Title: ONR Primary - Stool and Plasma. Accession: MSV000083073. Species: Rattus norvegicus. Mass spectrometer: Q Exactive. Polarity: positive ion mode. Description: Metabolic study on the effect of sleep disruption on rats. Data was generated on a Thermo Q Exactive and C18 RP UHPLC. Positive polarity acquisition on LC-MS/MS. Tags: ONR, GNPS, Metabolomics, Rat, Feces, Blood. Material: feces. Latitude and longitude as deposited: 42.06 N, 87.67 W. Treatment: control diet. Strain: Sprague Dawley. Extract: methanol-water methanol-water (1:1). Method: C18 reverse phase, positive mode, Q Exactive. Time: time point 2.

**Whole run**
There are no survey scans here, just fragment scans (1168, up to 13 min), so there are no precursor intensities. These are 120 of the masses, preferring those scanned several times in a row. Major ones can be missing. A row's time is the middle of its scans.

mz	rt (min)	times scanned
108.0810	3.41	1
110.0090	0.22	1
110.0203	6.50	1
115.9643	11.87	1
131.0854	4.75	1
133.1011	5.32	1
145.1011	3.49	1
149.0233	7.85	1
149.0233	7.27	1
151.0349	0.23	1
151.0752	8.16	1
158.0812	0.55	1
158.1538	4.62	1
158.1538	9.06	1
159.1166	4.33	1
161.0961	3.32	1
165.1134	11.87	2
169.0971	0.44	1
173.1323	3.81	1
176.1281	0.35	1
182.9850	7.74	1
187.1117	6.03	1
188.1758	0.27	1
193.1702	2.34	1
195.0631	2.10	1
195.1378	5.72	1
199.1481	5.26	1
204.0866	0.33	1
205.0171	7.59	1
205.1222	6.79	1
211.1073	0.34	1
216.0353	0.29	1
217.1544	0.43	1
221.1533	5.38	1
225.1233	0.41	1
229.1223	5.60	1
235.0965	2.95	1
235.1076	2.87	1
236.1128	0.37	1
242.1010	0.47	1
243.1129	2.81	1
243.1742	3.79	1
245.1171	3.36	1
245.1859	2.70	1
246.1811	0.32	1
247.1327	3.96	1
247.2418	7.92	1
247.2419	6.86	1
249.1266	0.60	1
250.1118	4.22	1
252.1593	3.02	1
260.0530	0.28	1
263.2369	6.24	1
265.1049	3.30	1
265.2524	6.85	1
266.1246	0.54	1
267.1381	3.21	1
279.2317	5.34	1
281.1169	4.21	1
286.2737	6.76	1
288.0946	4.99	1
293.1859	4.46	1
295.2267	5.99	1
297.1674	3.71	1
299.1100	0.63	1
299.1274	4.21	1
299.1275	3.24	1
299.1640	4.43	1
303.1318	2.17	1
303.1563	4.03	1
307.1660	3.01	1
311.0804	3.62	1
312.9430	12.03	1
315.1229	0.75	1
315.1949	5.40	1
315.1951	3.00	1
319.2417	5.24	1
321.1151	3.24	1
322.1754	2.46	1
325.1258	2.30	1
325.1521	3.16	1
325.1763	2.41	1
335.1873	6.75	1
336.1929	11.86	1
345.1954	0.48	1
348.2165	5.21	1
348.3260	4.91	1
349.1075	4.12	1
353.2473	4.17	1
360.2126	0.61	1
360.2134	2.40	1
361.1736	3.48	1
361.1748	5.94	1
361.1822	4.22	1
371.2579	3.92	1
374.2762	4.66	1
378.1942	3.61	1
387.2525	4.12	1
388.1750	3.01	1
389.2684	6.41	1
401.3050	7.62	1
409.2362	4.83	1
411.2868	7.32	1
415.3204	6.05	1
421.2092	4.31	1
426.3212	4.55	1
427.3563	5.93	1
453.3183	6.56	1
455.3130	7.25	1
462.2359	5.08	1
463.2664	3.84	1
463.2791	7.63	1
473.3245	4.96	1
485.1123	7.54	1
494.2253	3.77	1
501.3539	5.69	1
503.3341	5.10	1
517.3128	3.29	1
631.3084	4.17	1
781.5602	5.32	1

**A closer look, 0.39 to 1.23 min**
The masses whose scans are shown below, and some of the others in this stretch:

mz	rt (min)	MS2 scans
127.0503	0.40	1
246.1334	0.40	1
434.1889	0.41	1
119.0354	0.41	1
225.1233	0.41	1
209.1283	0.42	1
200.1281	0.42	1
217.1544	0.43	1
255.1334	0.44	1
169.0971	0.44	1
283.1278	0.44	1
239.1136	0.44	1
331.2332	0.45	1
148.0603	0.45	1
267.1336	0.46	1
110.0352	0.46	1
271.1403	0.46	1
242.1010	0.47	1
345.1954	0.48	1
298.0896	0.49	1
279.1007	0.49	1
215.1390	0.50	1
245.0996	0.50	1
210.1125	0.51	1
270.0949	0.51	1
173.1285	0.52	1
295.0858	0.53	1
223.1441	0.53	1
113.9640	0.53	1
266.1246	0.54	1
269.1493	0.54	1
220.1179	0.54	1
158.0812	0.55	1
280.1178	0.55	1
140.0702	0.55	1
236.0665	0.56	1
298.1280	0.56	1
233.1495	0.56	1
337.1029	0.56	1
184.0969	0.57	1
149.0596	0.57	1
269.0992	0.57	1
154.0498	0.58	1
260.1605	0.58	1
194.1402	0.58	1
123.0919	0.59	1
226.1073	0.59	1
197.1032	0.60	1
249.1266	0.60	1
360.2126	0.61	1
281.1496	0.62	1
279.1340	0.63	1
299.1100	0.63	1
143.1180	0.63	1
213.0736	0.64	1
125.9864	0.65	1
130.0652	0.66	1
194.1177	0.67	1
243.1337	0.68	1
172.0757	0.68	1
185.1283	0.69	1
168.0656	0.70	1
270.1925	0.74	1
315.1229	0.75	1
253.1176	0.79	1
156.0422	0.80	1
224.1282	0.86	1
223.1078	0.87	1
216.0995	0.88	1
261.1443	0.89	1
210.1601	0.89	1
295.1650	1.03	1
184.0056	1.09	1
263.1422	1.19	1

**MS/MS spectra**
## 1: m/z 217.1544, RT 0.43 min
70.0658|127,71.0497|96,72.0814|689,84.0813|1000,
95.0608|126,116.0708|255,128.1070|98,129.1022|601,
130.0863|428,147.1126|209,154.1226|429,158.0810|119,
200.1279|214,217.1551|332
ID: [M+H]+ of C10H20N2O3. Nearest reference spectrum Lys-C4:0, CCCC(=O)NC(CCCCN)C(=O)O; the fit is partial, so an isomer is as likely. The isomer C4:0 N-Acyl Lysine (CCCC(=O)NCCCCC(N)C(=O)O) fits about as well.
Annotated peaks:
  m/z 70.0658 C4H8N+
  m/z 71.0497 C4H7O+
  m/z 72.0814 C4H10N+
  m/z 84.0813 C5H10N+
  m/z 116.0708 C5H10NO2+
  m/z 129.1022 C6H13N2O+
  m/z 130.0863 C6H12NO2+
  m/z 147.1126 C6H15N2O2+
  m/z 154.1226 C9H16NO+
  m/z 200.1279 C10H18NO3+
  m/z 217.1551 C10H21N2O3+ (precursor)

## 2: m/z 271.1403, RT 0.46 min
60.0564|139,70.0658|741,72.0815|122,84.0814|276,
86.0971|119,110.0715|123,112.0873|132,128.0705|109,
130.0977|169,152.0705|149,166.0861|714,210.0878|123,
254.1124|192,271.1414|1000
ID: Composition C11H19N4O4+; not identified further. Class: Carboxylic acids and derivatives.
Annotated peaks:
  m/z 70.0658 C4H8N+
  m/z 72.0815 C4H10N+
  m/z 84.0814 C5H10N+
  m/z 86.0971 C5H12N+
  m/z 110.0715 C5H8N3+
  m/z 112.0873 C5H10N3+
  m/z 128.0705 C6H10NO2+
  m/z 130.0977 C5H12N3O+
  m/z 152.0705 C8H10NO2+
  m/z 166.0861 C9H12NO2+
  m/z 210.0878 C9H12N3O3+
  m/z 271.1414 C11H19N4O4+ (precursor)

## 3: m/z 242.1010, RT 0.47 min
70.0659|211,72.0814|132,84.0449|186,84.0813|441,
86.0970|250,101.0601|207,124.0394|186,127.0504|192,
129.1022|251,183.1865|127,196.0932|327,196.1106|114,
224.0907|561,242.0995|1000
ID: Losses from the precursor: H2O to 224.0907. By mass alone: 124.0394 C6H6NO2+, 101.0601 C5H9O2+, 86.0970 C5H12N+, 84.0813 C5H10N+, 84.0449 C4H6NO+, 72.0814 C4H10N+.

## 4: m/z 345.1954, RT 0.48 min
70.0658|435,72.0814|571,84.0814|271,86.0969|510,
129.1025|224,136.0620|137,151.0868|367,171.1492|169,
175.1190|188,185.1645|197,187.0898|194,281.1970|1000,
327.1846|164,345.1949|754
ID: Ranked ion formulas (unconfirmed): C15H29N4O3S+ 0.80. If right, neutral C15H28N4O3S, [M+H]+. Under C15H29N4O3S+: peaks explained: 327.1846 C15H27N4O2S+, 281.1970 C14H25N4O2+, 187.0898 C8H15N2OS+, 185.1645 C10H21N2O+, 175.1190 C6H15N4O2+, 171.1492 C9H19N2O+, 151.0868 C8H11N2O+, 129.1025 C6H13N2O+, 86.0969 C5H12N+, 84.0814 C5H10N+, 72.0814 C4H10N+, 70.0658 C4H8N+. Losses from the precursor: H2O to 327.1846.

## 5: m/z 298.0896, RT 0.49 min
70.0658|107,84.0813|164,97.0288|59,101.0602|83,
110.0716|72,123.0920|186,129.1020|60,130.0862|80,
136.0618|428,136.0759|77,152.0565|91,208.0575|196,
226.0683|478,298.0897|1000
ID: Ion C11H17NNaO7+, likely [M+Na]+ of C11H17NO7; structure open. A better scan would help confirm this.
Ranked candidates for C11H17NO7 [M+Na]+:
  CC(O)=NC1C2OCC(O2)C(O)C1OC(C)C(=O)O (12%)
  CC(=O)NC1C2COC(O2)C(O)C1OC(C)C(=O)O (3%)
  none of these (85%)
Annotated peaks:
  m/z 70.0658 C4H8N+
  m/z 84.0813 C5H10N+
  m/z 97.0288 C5H5O2+
  m/z 101.0602 C5H9O2+
  m/z 130.0862 C6H12NO2+
  m/z 136.0759 C8H10NO+
  m/z 152.0565 C4H10NO5+
  m/z 208.0575 C8H11NNaO4+
  m/z 226.0683 C8H13NNaO5+
  m/z 298.0897 C11H17NNaO7+ (precursor)

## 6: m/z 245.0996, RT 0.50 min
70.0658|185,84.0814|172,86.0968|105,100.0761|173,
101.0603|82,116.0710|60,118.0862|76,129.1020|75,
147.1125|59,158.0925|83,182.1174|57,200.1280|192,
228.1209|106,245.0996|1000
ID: By mass alone: 116.0710 C5H10NO2+, 101.0603 C5H9O2+, 100.0761 C5H10NO+, 86.0968 C5H12N+, 84.0814 C5H10N+, 70.0658 C4H8N+.

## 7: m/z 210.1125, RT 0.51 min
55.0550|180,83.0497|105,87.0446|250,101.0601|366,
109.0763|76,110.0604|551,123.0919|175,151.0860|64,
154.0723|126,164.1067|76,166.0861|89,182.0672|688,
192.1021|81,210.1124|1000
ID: Ion C11H16NO3+, likely [M+H]+ of C11H15NO3; structure open.
Annotated peaks:
  m/z 55.0550 C4H7+
  m/z 83.0497 C5H7O+
  m/z 87.0446 C4H7O2+
  m/z 101.0601 C5H9O2+
  m/z 110.0604 C6H8NO+
  m/z 164.1067 C10H14NO+
  m/z 166.0861 C9H12NO2+
  m/z 192.1021 C11H14NO2+
  m/z 210.1124 C11H16NO3+ (precursor)

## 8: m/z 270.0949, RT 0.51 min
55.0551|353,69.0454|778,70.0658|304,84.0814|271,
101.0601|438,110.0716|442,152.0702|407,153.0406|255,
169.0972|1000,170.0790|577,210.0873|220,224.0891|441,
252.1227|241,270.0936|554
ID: Tentative composition C10H17NNaO6+. Another ion of the same compound would help confirm this.
Annotated peaks:
  m/z 55.0551 C4H7+
  m/z 70.0658 C4H8N+
  m/z 84.0814 C5H10N+
  m/z 101.0601 C5H9O2+
  m/z 152.0702 C8H10NO2+
  m/z 153.0406 C4H9O6+
  m/z 170.0790 C6H13NNaO3+
  m/z 224.0891 C9H15NNaO4+
  m/z 270.0936 C10H17NNaO6+ (precursor)

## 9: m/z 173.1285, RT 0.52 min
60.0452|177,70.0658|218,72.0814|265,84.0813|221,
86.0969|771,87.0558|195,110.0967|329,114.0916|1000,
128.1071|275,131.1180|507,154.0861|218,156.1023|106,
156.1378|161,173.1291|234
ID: Composition C8H17N2O2+; not identified further. A better scan would help confirm this.
Annotated peaks:
  m/z 60.0452 C2H6NO+
  m/z 70.0658 C4H8N+
  m/z 72.0814 C4H10N+
  m/z 84.0813 C5H10N+
  m/z 86.0969 C5H12N+
  m/z 87.0558 C3H7N2O+
  m/z 110.0967 C7H12N+
  m/z 114.0916 C6H12NO+
  m/z 128.1071 C7H14NO+
  m/z 131.1180 C6H15N2O+
  m/z 156.1023 C8H14NO2+
  m/z 173.1291 C8H17N2O2+ (precursor)

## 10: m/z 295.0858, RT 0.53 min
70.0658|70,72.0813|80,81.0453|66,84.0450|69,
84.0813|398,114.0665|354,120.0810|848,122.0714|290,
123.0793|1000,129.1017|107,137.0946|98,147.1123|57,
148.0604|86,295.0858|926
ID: Tentative composition C12H15N4O3S+.
Ranked candidates for C12H14N4O3S [M+H]+:
  Cc1ncc(Cn2c(C)c(CC(=O)O)sc2=O)c(N)n1 (in silico) (13%)
  none of these (87%)
Annotated peaks:
  m/z 70.0658 C4H8N+
  m/z 72.0813 C4H10N+
  m/z 81.0453 C4H5N2+
  m/z 84.0450 C4H6NO+
  m/z 84.0813 C5H10N+
  m/z 114.0665 C4H8N3O+
  m/z 120.0810 C8H10N+
  m/z 122.0714 C6H8N3+
  m/z 123.0793 C6H9N3+•
  m/z 295.0858 C12H15N4O3S+ (precursor)

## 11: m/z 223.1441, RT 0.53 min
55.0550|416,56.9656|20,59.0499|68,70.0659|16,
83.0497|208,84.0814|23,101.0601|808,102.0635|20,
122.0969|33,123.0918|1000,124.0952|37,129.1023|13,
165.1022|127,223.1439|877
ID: Tentative composition C12H19N2O2+.
Annotated peaks:
  m/z 55.0550 C4H7+
  m/z 59.0499 C3H7O+
  m/z 83.0497 C5H7O+
  m/z 101.0601 C5H9O2+
  m/z 123.0918 C7H11N2+
  m/z 165.1022 C9H13N2O+
  m/z 223.1439 C12H19N2O2+ (precursor)

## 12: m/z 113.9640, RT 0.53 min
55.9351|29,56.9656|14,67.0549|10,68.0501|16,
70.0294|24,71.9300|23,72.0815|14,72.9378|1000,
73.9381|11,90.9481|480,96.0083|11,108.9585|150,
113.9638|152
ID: Reads as iron adduct ion (FeC2H4NO+).

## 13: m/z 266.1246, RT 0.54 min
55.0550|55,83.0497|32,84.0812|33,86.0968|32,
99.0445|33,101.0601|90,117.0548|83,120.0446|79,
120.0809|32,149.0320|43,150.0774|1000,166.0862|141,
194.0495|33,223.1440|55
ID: Ion C11H16N5O3+, likely [M+H]+ of C11H15N5O3; structure open.
Ranked candidates for C11H15N5O3 [M+H]+:
  N6-Methyl-deoxyadenosine, CNc1ncnc2c1ncn2C1CC(O)C(CO)O1 (22%)
  none of these (78%)
Annotated peaks:
  m/z 55.0550 C4H7+
  m/z 101.0601 C5H9O2+
  m/z 117.0548 C5H9O3+
  m/z 120.0446 C7H6NO+
  m/z 150.0774 C6H8N5+
  m/z 166.0862 C9H12NO2+

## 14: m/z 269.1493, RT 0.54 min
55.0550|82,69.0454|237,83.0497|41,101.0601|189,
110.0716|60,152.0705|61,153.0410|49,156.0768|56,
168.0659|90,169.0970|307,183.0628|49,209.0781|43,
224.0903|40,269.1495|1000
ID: Tentative composition C13H21N2O4+. Another ion of the same compound would help confirm this.
Annotated peaks:
  m/z 55.0550 C4H7+
  m/z 69.0454 C3H5N2+
  m/z 83.0497 C5H7O+
  m/z 101.0601 C5H9O2+
  m/z 152.0705 C8H10NO2+
  m/z 168.0659 C8H10NO3+
  m/z 169.0970 C8H13N2O2+
  m/z 269.1495 C13H21N2O4+ (precursor)

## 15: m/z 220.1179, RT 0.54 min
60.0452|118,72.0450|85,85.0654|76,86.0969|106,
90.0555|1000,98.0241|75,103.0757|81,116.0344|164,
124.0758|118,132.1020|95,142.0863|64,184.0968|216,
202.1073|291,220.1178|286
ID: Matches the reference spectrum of pantothenic acid. Formula C9H17NO5, ion [M+H]+, structure CC(C)(CO)C(O)C(=O)NCCC(=O)O. Class: Organic oxygen compounds / Organooxygen compounds.
Annotated peaks:
  m/z 72.0450 C3H6NO+
  m/z 85.0654 C5H9O+
  m/z 86.0969 C5H12N+
  m/z 90.0555 C3H8NO2+
  m/z 98.0241 C4H4NO2+
  m/z 103.0757 C5H11O2+ from *C(O)C(C)(C)CO
  m/z 116.0344 C4H6NO3+ from *C(=O)NCCC(=O)O
  m/z 124.0758 C7H10NO+
  m/z 142.0863 C7H12NO2+
  m/z 184.0968 C9H14NO3+
  m/z 202.1073 C9H16NO4+
  m/z 220.1178 C9H18NO5+ (precursor)

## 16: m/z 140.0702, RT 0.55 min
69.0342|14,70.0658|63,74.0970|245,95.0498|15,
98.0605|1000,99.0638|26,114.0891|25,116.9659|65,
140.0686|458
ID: Tentative composition C7H10NO2+. A better scan would help confirm this.
Ranked candidates for C7H11NO3 [M+H-H2O]+:
  2-oxo-1-pyrrolidinepropionate, O=C(O)CCN1CCCC1=O (36%)
  none of these (64%)
Annotated peaks:
  m/z 70.0658 C4H8N+
  m/z 98.0605 C5H8NO+

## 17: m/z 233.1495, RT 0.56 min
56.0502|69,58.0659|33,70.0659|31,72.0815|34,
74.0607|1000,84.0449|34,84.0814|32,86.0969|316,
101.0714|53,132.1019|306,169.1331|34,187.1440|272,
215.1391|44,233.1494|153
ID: Ion C10H21N2O4+, likely [M+H]+ of C10H20N2O4; structure open. Class: Carboxylic acids and derivatives.
Annotated peaks:
  m/z 56.0502 C3H6N+
  m/z 74.0607 C3H8NO+
  m/z 86.0969 C5H12N+
  m/z 101.0714 C4H9N2O+
  m/z 132.1019 C6H14NO2+
  m/z 187.1440 C9H19N2O2+
  m/z 215.1391 C10H19N2O3+
  m/z 233.1494 C10H21N2O4+ (precursor)

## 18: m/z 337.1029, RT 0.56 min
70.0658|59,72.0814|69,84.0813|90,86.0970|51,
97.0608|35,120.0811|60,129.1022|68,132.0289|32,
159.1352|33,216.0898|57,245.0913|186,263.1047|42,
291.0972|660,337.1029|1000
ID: Tentative composition C15H17N2O7+.
Annotated peaks:
  m/z 70.0658 C4H8N+
  m/z 72.0814 C4H10N+
  m/z 84.0813 C5H10N+
  m/z 86.0970 C5H12N+
  m/z 120.0811 C8H10N+
  m/z 132.0289 C4H6NO4+
  m/z 291.0972 C14H15N2O5+
  m/z 337.1029 C15H17N2O7+ (precursor)

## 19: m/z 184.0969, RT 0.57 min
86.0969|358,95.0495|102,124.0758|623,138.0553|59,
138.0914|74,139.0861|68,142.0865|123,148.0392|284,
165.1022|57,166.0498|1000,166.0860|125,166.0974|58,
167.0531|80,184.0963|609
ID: Comes out with scan 15, and the two masses fit one molecule, C9H17NO5, as [M+H]+ there and [M+H-2H2O]+ here. That would make the ion C9H14NO3+.
Annotated peaks:
  m/z 86.0969 C5H12N+
  m/z 95.0495 C6H7O+
  m/z 124.0758 C7H10NO+
  m/z 138.0553 C7H8NO2+
  m/z 138.0914 C8H12NO+
  m/z 142.0865 C7H12NO2+
  m/z 166.0860 C9H12NO2+
  m/z 184.0963 C9H14NO3+ (precursor)

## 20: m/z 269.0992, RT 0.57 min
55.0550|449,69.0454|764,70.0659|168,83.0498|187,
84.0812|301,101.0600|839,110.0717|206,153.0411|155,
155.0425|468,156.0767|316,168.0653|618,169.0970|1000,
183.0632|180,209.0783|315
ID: Ranked ion formulas (unconfirmed): C9H13N6O4+ 0.41. Losses from the precursor: C2H4O2 to 209.0783. By mass alone: 156.0767 C6H10N3O2+, 110.0717 C5H8N3+, 101.0600 C5H9O2+, 83.0498 C5H7O+, 69.0454 C3H5N2+.

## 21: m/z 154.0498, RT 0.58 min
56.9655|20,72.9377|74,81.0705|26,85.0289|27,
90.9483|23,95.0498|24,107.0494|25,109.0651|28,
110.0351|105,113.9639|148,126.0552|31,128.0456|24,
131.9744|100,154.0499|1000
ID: Composition C7H8NO3+; not identified further. A better scan would help confirm this.

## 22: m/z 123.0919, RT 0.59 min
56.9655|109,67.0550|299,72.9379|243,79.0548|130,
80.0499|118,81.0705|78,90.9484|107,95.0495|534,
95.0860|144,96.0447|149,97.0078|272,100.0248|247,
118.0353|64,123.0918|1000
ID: Tentative composition C7H11N2+. Possibly formed in the source.

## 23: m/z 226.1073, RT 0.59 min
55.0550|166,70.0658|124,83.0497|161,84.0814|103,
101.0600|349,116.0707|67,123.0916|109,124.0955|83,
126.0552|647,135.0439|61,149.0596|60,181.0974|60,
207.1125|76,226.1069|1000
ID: Ion C11H16NO4+, likely [M+H]+ of C11H15NO4; structure open.
Ranked candidates for C11H15NO4 [M+H]+:
  5-(3-hydroxy-2-methyl-4-oxo-1-pyridinyl)pentanoic acid, Cc1c(O)c(=O)ccn1CCCCC(=O)O (9%)
  Cc1cc(O)cc(=O)n1CCCCC(=O)O (in silico) (5%)
  none of these (86%)
Annotated peaks:
  m/z 55.0550 C4H7+
  m/z 70.0658 C4H8N+
  m/z 83.0497 C5H7O+
  m/z 84.0814 C5H10N+
  m/z 101.0600 C5H9O2+
  m/z 116.0707 C5H10NO2+
  m/z 126.0552 C6H8NO2+
  m/z 135.0439 C8H7O2+
  m/z 149.0596 C9H9O2+
  m/z 226.1069 C11H16NO4+ (precursor)

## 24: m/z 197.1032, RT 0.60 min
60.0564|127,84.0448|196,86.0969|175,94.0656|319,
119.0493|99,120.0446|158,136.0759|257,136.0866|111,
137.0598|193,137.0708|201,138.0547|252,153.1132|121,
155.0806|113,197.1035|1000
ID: Tentative composition C8H13N4O2+.
Annotated peaks:
  m/z 84.0448 C4H6NO+
  m/z 86.0969 C5H12N+
  m/z 94.0656 C6H8N+
  m/z 120.0446 C7H6NO+
  m/z 136.0866 C7H10N3+
  m/z 137.0708 C7H9N2O+
  m/z 138.0547 C7H8NO2+
  m/z 153.1132 C7H13N4+
  m/z 197.1035 C8H13N4O2+ (precursor)

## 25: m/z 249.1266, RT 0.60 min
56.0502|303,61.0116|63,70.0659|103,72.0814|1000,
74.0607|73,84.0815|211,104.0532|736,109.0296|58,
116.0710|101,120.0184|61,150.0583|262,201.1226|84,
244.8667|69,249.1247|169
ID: Tentatively met-val, CSCCC(N)C(=O)NC(C(=O)O)C(C)C or a related isomer (C10H20N2O3S, [M+H]+). Class: Carboxylic acids and derivatives.
Ranked candidates for C10H20N2O3S [M+H]+:
  met-val, CSCCC(N)C(=O)NC(C(=O)O)C(C)C (11%)
  CSCCC(NC(=O)C(N)C(C)C)C(=O)O (5%)
  none of these (84%)
Annotated peaks:
  m/z 56.0502 C3H6N+
  m/z 61.0116 C2H5S+
  m/z 70.0659 C4H8N+
  m/z 72.0814 C4H10N+
  m/z 74.0607 C3H8NO+
  m/z 84.0815 C5H10N+
  m/z 104.0532 C4H10NS+
  m/z 116.0710 C5H10NO2+
  m/z 150.0583 C5H12NO2S+
  m/z 249.1247 C10H21N2O3S+ (precursor)

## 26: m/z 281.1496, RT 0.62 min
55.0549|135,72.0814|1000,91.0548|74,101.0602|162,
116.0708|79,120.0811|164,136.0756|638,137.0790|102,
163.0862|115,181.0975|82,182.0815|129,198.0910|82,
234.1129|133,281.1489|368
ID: Tentatively Val-Tyr, CC(C)C(N)C(=O)NC(Cc1ccc(O)cc1)C(=O)O or a related isomer (C14H20N2O4, [M+H]+). Class: Carboxylic acids and derivatives.
Ranked candidates for C14H20N2O4 [M+H]+:
  Val-Tyr, CC(C)C(N)C(=O)NC(Cc1ccc(O)cc1)C(=O)O (21%)
  Tyrosyl-Valine, CC(C)C(NC(=O)C(N)Cc1ccc(O)cc1)C(=O)O (5%)
  none of these (74%)
Annotated peaks:
  m/z 55.0549 C4H7+
  m/z 72.0814 C4H10N+
  m/z 91.0548 C7H7+
  m/z 101.0602 C5H9O2+
  m/z 116.0708 C5H10NO2+
  m/z 120.0811 C8H10N+
  m/z 136.0756 C8H10NO+
  m/z 163.0862 C9H11N2O+
  m/z 181.0975 C9H13N2O2+
  m/z 182.0815 C9H12NO3+
  m/z 198.0910 C13H12NO+
  m/z 234.1129 C13H16NO3+
  m/z 281.1489 C14H21N2O4+ (precursor)

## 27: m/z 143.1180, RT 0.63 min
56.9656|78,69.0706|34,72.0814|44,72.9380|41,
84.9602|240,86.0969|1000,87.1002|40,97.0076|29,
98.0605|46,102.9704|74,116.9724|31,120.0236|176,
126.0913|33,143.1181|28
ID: Ion C7H15N2O+, likely [M+H]+ of C7H14N2O; structure open.
Annotated peaks:
  m/z 72.0814 C4H10N+
  m/z 86.0969 C5H12N+
  m/z 98.0605 C5H8NO+
  m/z 143.1181 C7H15N2O+ (precursor)

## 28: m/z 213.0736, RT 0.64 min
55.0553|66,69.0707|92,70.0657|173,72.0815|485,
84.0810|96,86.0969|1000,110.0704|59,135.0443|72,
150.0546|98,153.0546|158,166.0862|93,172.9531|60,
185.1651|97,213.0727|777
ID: By mass alone: 70.0657 C4H8N+.

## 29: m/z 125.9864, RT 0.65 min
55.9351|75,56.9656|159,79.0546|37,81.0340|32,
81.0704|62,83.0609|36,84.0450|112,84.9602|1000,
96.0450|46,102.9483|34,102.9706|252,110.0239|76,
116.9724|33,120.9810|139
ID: Reads as calcium adduct ion (CaC3H4NO2+).

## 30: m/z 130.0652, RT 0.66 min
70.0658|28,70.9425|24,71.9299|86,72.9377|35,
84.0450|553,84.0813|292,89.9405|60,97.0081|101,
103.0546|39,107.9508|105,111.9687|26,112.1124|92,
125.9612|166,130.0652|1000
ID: Tentative composition C9H8N+. Possibly formed in the source. Much of the strong signal is not assigned to this ion.

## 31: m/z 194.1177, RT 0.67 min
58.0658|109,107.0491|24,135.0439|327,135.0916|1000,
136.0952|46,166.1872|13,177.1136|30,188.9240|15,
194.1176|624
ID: Tentative composition C11H16NO2+.

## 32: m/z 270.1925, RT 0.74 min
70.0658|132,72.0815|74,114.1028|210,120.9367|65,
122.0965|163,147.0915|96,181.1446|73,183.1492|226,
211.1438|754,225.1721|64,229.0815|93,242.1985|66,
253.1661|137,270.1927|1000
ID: Ion C12H24N5O2+, likely [M+H]+ of C12H23N5O2; structure open.
Ranked candidates for C12H23N5O2 [M+H]+:
  cyclo(L-Leu-Arg), CC(C)CC1NC(=O)C(CCCNC(=N)N)NC1=O (14%)
  none of these (86%)
Annotated peaks:
  m/z 70.0658 C4H8N+
  m/z 72.0815 C4H10N+
  m/z 114.1028 C5H12N3+
  m/z 122.0965 C8H12N+
  m/z 147.0915 C9H11N2+
  m/z 181.1446 C9H17N4+
  m/z 183.1492 C10H19N2O+
  m/z 211.1438 C11H19N2O2+
  m/z 225.1721 C11H21N4O+
  m/z 242.1985 C11H24N5O+
  m/z 253.1661 C12H21N4O2+
  m/z 270.1927 C12H24N5O2+ (precursor)

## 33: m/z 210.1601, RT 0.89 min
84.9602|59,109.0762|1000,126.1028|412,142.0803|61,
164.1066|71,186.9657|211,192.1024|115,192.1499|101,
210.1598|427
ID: Ion C11H20N3O+, likely [M+H]+ of C11H19N3O; structure open. Class: Fatty Acyls.
Annotated peaks:
  m/z 109.0762 C6H9N2+
  m/z 126.1028 C6H12N3+
  m/z 164.1066 C10H14NO+
  m/z 192.1499 C11H18N3+
  m/z 210.1598 C11H20N3O+ (precursor)

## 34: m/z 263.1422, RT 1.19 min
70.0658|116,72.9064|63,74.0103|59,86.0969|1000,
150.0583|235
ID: Ion C11H23N2O3S+, likely [M+H]+ of C11H22N2O3S; structure open. Class: Carboxylic acids and derivatives.
Annotated peaks:
  m/z 70.0658 C4H8N+
  m/z 86.0969 C5H12N+
  m/z 150.0583 C5H12NO2S+

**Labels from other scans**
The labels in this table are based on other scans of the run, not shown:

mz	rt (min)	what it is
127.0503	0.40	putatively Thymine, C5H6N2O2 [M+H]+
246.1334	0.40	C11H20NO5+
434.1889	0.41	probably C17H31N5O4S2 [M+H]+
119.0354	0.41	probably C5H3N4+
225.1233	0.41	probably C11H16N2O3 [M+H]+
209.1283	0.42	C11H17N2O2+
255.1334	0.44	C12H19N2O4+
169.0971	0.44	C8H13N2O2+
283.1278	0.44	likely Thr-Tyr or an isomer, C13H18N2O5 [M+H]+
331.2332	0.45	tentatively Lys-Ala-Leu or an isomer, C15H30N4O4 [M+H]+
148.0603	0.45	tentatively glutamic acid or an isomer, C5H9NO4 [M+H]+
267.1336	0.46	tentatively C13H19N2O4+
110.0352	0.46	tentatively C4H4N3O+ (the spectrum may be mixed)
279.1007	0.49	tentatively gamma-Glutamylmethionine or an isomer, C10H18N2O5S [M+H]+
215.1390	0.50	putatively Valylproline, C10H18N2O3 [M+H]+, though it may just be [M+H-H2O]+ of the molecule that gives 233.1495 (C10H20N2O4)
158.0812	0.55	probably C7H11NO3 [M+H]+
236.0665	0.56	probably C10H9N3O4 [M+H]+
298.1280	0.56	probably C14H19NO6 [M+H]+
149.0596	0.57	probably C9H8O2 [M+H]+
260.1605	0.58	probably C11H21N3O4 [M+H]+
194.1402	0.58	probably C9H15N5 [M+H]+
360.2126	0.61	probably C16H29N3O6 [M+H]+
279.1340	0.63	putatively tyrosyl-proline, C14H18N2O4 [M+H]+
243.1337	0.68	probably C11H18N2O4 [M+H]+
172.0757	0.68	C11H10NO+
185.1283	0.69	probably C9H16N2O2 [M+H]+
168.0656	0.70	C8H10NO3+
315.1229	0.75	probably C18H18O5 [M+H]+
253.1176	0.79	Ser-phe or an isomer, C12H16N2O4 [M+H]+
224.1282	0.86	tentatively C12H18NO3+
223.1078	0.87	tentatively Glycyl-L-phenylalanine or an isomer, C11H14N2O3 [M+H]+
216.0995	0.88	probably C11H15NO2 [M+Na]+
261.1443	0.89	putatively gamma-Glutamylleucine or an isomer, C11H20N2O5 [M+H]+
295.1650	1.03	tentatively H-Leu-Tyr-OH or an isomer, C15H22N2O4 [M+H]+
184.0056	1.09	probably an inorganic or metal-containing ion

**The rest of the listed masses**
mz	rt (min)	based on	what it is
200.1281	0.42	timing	probably [M+H-NH3]+ of the molecule that gives 217.1544 (tentatively Lys-C4:0 or an isomer)
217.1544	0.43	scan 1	tentatively Lys-C4:0 or an isomer, C10H20N2O3 [M+H]+
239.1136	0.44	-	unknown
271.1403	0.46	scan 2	C11H19N4O4+
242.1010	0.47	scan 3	unknown
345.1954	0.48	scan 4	unknown
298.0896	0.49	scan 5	probably C11H17NO7 [M+Na]+
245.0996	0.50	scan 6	unknown
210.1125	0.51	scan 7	probably C11H15NO3 [M+H]+
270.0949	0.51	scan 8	tentatively C10H17NNaO6+
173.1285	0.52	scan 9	probably C8H17N2O2+
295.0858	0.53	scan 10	tentatively C12H15N4O3S+
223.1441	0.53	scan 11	tentatively C12H19N2O2+
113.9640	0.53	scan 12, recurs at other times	probably an iron adduct ion (perhaps background, or a peak's tail)
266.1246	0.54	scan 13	probably C11H15N5O3 [M+H]+
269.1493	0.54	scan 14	tentatively C13H21N2O4+
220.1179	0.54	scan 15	putatively pantothenic acid, C9H17NO5 [M+H]+
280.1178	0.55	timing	probably [M+H-H2O]+ of the molecule that gives 298.1280 (C14H19NO6)
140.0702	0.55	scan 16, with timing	probably [M+H-H2O]+ of the molecule that gives 158.0812 (C7H11NO3)
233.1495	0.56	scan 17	probably C10H20N2O4 [M+H]+
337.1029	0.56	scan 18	tentatively C15H17N2O7+
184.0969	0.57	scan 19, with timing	probably [M+H-2H2O]+ of the molecule that gives 220.1179 (putatively pantothenic acid)
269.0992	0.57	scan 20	unknown
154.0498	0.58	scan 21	probably C7H8NO3+
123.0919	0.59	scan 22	tentatively C7H11N2+
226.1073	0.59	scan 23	probably C11H15NO4 [M+H]+
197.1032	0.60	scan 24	tentatively C8H13N4O2+
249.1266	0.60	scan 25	tentatively met-val or an isomer, C10H20N2O3S [M+H]+
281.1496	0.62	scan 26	tentatively Val-Tyr or an isomer, C14H20N2O4 [M+H]+
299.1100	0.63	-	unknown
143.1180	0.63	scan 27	probably C7H14N2O [M+H]+
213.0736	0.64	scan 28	unknown
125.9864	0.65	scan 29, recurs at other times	probably a calcium adduct ion (perhaps background, or a peak's tail)
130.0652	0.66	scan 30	tentatively C9H8N+ (the spectrum may be mixed)
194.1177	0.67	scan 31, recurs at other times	tentatively C11H16NO2+ (perhaps background, or a peak's tail)
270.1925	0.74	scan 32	probably C12H23N5O2 [M+H]+
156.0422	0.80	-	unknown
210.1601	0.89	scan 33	probably C11H19N3O [M+H]+
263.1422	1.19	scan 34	probably C11H22N2O3S [M+H]+

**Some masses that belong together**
- At 0.43 min, 2 masses probably come from one molecule, tentatively Lys-C4:0 or an isomer (C10H20N2O3): 217.1544 [M+H]+ and 200.1281 [M+H-NH3]+.
- At 0.54 min, 2 masses probably come from one molecule, putatively pantothenic acid (C9H17NO5): 220.1179 [M+H]+ and 184.0969 [M+H-2H2O]+.
- At 0.55 min, 2 masses probably come from one molecule, C7H11NO3: 158.0812 [M+H]+ and 140.0702 [M+H-H2O]+.
- At 0.56 min, 2 masses probably come from one molecule, C14H19NO6: 298.1280 [M+H]+ and 280.1178 [M+H-H2O]+.